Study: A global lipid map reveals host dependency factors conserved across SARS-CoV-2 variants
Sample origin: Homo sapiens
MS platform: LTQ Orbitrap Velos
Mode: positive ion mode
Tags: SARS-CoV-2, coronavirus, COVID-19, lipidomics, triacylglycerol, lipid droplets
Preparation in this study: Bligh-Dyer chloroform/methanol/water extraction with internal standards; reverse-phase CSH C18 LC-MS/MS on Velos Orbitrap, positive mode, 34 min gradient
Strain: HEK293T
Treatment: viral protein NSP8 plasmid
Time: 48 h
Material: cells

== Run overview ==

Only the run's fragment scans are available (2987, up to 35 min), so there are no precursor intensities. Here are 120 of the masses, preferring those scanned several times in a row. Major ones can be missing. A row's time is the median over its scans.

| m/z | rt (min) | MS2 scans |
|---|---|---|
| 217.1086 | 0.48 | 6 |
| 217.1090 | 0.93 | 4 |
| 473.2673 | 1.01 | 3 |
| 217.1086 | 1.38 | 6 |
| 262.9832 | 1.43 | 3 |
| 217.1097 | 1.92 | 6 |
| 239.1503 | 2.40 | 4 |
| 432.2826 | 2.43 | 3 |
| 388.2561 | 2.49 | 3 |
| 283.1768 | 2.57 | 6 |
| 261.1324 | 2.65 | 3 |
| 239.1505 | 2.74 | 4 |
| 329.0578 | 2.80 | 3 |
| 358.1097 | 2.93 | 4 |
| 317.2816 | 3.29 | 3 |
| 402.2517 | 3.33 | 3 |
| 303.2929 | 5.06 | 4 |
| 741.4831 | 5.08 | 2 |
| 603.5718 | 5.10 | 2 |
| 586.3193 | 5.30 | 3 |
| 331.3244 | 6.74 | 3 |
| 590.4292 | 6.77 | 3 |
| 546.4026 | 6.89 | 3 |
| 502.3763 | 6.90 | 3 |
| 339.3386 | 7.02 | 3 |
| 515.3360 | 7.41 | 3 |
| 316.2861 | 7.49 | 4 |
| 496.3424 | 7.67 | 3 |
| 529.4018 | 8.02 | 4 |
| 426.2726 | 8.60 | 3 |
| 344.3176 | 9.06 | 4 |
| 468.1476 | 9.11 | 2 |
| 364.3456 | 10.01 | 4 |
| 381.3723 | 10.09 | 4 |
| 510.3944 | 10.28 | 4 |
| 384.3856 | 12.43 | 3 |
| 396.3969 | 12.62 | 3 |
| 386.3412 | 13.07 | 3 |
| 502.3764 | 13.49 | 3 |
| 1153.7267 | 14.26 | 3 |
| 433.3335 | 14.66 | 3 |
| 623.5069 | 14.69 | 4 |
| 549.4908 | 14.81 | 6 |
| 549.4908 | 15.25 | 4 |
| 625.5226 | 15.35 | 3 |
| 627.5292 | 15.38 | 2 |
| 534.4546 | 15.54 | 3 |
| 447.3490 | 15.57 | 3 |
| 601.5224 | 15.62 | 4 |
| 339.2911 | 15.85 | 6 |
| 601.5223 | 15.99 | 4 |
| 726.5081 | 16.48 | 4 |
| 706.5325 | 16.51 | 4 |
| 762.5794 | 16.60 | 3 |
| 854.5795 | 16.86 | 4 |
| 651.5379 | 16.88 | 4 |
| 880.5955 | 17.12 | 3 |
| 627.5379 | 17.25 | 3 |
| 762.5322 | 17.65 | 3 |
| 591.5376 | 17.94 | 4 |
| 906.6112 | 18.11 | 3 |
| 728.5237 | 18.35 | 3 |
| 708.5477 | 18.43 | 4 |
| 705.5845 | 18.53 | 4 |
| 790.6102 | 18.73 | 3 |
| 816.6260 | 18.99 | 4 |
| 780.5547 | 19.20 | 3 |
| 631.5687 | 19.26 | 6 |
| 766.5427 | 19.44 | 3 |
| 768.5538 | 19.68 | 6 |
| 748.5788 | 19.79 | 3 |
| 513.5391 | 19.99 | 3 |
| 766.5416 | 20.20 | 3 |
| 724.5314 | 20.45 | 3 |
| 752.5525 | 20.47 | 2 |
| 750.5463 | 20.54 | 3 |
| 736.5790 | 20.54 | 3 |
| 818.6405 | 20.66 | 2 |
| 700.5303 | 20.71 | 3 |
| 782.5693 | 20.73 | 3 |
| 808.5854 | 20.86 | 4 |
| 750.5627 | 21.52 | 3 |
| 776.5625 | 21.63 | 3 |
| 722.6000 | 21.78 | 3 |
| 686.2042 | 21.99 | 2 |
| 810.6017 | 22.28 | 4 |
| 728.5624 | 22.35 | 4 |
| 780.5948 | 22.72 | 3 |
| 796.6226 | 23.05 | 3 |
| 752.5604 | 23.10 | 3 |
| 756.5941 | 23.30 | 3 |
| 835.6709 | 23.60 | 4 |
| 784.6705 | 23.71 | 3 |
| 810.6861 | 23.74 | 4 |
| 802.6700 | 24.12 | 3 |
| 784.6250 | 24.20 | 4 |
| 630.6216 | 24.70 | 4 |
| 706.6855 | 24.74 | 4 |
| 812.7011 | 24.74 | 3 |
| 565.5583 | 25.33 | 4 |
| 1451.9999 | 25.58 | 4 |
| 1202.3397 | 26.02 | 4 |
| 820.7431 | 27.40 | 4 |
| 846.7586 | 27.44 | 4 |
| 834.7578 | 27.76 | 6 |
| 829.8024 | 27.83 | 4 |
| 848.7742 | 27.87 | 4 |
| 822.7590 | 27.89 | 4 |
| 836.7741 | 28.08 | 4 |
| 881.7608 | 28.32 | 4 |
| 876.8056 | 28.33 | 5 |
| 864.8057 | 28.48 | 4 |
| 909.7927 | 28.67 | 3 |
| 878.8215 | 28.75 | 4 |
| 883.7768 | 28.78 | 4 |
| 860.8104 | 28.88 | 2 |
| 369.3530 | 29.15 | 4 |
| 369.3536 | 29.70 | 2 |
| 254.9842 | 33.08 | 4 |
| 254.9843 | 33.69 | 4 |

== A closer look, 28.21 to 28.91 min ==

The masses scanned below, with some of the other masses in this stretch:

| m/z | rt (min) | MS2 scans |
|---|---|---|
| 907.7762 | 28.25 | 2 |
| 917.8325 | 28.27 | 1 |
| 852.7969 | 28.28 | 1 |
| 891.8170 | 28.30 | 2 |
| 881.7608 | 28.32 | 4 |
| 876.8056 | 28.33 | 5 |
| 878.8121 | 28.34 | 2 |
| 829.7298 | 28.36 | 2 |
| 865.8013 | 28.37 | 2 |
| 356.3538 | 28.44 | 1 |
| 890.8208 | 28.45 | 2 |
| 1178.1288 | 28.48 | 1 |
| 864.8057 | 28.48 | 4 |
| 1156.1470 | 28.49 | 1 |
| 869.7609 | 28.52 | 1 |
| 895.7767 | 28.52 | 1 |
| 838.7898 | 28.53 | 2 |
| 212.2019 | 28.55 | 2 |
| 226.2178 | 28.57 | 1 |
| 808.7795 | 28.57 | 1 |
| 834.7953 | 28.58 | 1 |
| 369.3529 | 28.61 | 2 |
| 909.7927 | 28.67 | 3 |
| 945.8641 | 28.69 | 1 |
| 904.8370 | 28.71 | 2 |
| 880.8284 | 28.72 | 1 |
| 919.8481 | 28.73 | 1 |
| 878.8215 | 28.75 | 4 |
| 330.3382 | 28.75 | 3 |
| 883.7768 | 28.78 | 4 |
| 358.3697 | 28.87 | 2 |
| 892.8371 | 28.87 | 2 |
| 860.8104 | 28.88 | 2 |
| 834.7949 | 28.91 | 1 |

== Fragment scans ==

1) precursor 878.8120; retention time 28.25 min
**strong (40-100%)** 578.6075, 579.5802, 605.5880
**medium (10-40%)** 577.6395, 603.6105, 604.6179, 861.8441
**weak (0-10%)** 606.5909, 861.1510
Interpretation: Ion formula C55H106NO6+; adduct and structure open. What was isolated is the M+2 isotope of that ion.

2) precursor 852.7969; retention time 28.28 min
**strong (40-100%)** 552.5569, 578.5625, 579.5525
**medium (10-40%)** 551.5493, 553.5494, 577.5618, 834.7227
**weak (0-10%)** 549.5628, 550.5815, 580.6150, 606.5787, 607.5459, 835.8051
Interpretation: Best ion formula, uncertain: C53H104NO6+. What was isolated is the M+2 isotope of that ion.

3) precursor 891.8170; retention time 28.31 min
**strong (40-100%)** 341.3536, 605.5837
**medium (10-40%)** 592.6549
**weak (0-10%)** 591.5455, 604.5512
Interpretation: Best ion formula, uncertain: C55H107N2O6+. Another ion of the same compound would help confirm this.

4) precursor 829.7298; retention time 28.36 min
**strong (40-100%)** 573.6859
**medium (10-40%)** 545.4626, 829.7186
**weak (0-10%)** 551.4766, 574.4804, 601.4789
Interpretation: Ion formula C51H98NaO6+; adduct and structure open. A better scan would help confirm this.

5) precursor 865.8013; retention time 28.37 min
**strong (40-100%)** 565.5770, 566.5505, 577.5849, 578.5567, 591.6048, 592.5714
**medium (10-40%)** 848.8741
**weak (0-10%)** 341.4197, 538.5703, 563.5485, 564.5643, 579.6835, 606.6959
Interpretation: Best ion formula, uncertain: C53H105N2O6+. A better scan would help confirm this.

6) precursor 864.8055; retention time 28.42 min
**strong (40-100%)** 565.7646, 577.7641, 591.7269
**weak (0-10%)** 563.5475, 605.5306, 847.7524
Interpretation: Best ion formula, uncertain: C54H106NO6+.

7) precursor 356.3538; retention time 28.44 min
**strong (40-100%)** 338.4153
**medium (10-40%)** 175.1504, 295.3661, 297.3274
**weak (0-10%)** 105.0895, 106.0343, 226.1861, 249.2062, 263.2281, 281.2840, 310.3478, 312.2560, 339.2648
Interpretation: Best ion formula, uncertain: C22H46NO2+. Much of the strong signal is not assigned to this ion.

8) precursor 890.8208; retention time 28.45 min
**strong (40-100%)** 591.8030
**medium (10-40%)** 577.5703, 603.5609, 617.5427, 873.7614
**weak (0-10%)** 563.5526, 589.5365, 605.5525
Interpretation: Best ion formula, uncertain: C56H108NO6+. Much of the strong signal is not assigned to this ion.

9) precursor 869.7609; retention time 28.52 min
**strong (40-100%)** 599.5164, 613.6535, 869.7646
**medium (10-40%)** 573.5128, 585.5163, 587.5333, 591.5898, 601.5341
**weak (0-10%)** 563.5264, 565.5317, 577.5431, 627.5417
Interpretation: Ion formula C54H102NaO6+; adduct and structure open. A better scan would help confirm this.

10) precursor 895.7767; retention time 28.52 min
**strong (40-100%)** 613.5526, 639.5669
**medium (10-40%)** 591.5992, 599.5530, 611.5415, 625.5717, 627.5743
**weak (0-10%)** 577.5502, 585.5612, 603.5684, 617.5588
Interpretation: Ion formula C56H104NaO6+; adduct and structure open. A better scan would help confirm this.

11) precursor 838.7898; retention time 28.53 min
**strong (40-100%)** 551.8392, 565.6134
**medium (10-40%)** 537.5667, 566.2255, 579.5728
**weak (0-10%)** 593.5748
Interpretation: Best ion formula, uncertain: C52H104NO6+. Much of the strong signal is not assigned to this ion.

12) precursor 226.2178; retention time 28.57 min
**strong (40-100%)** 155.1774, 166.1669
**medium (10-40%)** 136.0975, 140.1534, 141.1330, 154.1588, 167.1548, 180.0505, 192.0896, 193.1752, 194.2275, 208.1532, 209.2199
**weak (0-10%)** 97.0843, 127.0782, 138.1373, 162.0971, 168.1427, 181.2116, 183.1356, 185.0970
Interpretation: Best ion formula, uncertain: C14H28NO+. A better scan would help confirm this. Much of the strong signal is not assigned to this ion.

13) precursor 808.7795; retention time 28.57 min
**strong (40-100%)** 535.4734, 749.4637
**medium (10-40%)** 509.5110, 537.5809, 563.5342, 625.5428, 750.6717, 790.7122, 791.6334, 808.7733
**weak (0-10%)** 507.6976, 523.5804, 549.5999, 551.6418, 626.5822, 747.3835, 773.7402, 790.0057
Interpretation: Best ion formula, uncertain: C51H102NO5+. Much of the strong signal is not assigned to this ion.

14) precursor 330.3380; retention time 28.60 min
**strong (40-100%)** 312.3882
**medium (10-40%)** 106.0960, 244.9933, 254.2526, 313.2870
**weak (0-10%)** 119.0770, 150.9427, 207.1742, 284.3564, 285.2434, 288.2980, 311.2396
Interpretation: Best ion formula, uncertain: C20H44NO2+. Much of the strong signal is not assigned to this ion.

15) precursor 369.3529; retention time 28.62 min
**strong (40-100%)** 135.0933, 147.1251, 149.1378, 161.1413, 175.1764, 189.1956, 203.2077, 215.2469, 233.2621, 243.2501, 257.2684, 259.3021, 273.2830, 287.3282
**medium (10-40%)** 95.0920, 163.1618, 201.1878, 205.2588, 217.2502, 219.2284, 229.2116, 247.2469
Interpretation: Ion formula C27H45+; adduct and structure open. A better scan would help confirm this. Much of the strong signal is not assigned to this ion.

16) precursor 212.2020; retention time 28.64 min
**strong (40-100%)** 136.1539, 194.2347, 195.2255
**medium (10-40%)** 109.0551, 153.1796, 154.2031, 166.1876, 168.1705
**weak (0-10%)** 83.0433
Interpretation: Best ion formula, uncertain: C13H26NO+. Much of the strong signal is not assigned to this ion.

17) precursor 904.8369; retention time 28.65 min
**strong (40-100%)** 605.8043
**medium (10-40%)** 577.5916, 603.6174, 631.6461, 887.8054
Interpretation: Best ion formula, uncertain: C57H110NO6+.

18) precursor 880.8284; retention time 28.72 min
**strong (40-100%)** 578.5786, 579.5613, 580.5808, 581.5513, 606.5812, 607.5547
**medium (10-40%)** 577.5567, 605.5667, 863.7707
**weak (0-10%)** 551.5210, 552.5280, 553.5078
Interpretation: Best ion formula, uncertain: C55H108NO6+. What was isolated is the M+2 isotope of that ion. (p = 0.77)

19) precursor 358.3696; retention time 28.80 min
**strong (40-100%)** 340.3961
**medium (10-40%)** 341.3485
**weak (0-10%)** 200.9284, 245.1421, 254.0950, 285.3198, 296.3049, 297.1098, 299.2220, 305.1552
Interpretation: Ion formula C22H48NO2+; adduct and structure open.

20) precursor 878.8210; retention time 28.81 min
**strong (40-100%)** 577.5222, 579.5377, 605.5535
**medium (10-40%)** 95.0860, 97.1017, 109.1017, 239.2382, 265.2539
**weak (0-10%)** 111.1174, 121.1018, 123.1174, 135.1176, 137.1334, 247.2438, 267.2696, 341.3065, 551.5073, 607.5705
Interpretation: triacylglycerol; TG 52:1; C55H104O6; [M+NH4]+.
Peaks:
  95.0860 C7H11+
  97.1017 C7H13+
  109.1017 C8H13+
  111.1174 C8H15+
  121.1018 C9H13+
  123.1174 C9H15+
  135.1176 C10H15+
  137.1334 C10H17+
  239.2382 C16H31O+
  247.2438 C18H31+
  265.2539 C18H33O+
  267.2696 C18H35O+
  341.3065 C21H41O3+
  551.5073 C35H67O4+
  577.5222 C37H69O4+
  579.5377 C37H71O4+
  605.5535 C39H73O4+
  607.5705 C39H75O4+

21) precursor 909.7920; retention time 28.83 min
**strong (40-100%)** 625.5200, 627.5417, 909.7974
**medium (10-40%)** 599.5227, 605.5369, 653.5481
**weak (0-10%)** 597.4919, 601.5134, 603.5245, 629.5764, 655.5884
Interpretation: Ion formula C57H106NaO6+; adduct and structure open. A better scan would help confirm this.

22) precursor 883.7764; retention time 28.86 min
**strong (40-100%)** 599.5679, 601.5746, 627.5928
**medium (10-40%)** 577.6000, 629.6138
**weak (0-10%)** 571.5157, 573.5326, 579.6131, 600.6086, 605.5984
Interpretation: Elutes with scan 20, and the two masses fit one molecule, C55H104O6, as [M+NH4]+ there and [M+Na]+ here. So this ion is probably C55H104NaO6+.

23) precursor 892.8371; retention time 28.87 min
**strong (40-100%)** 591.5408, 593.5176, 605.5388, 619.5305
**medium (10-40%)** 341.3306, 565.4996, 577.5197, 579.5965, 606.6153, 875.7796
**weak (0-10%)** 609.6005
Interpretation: Ion formula C56H110NO6+; adduct and structure open.

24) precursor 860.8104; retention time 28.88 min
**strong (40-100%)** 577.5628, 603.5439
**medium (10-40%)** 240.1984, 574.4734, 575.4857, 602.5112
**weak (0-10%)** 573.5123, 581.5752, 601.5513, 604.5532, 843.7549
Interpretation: Best ion formula, uncertain: C55H106NO5+. A better scan would help confirm this.

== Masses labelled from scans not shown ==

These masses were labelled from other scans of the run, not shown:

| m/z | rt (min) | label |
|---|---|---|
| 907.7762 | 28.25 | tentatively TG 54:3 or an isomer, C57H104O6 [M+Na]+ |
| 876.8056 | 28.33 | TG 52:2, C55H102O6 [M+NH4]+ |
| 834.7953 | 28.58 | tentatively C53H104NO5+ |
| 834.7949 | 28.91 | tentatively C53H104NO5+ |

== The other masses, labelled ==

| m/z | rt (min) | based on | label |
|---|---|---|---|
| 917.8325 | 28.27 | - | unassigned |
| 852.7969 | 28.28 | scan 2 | perhaps an isotope peak of C53H104NO6+ |
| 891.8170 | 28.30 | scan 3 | tentatively C55H107N2O6+ |
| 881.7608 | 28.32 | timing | probably [M+Na]+ of the molecule that gives 876.8056 (TG 52:2) |
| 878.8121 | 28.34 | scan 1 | perhaps an isotope peak of C55H106NO6+ |
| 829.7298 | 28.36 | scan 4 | probably C51H98NaO6+ |
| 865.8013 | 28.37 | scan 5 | tentatively C53H105N2O6+ |
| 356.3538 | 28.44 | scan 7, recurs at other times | tentatively C22H46NO2+ (the spectrum may be mixed) (perhaps background, or a peak's tail) |
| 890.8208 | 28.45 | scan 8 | tentatively C56H108NO6+ (the spectrum may be mixed) |
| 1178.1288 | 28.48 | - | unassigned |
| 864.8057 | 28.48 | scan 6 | tentatively C54H106NO6+ |
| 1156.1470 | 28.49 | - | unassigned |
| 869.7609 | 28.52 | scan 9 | probably C54H102NaO6+ |
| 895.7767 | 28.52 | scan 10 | probably C56H104NaO6+ |
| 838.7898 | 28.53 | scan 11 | tentatively C52H104NO6+ (the spectrum may be mixed) |
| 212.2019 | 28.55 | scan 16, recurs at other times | tentatively C13H26NO+ (the spectrum may be mixed) (perhaps background, or a peak's tail) |
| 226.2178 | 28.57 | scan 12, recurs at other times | tentatively C14H28NO+ (the spectrum may be mixed) (perhaps background, or a peak's tail) |
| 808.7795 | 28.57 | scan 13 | tentatively C51H102NO5+ (the spectrum may be mixed) |
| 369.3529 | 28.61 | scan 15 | probably C27H45+ (the spectrum may be mixed) |
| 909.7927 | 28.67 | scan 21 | probably C57H106NaO6+ |
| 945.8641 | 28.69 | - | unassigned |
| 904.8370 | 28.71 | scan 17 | tentatively C57H110NO6+ |
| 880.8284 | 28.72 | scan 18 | perhaps an isotope peak of C55H108NO6+ |
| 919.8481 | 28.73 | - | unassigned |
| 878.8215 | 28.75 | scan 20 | TG 52:1, C55H104O6 [M+NH4]+ |
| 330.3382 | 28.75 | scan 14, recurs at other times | tentatively C20H44NO2+ (the spectrum may be mixed) (perhaps background, or a peak's tail) |
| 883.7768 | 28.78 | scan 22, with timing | probably [M+Na]+ of the molecule that gives 878.8215 (TG 52:1) |
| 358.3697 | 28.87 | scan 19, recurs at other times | probably C22H48NO2+ (perhaps background, or a peak's tail) |
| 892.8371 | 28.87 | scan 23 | probably C56H110NO6+ |
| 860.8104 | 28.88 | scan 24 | tentatively C55H106NO5+ |

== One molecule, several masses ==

- At 28.33 min, 2 masses probably come from one molecule, TG 52:2 (C55H102O6): 876.8056 [M+NH4]+ and 881.7608 [M+Na]+.
- At 28.75 min, 2 masses probably come from one molecule, TG 52:1 (C55H104O6): 878.8215 [M+NH4]+ and 883.7768 [M+Na]+.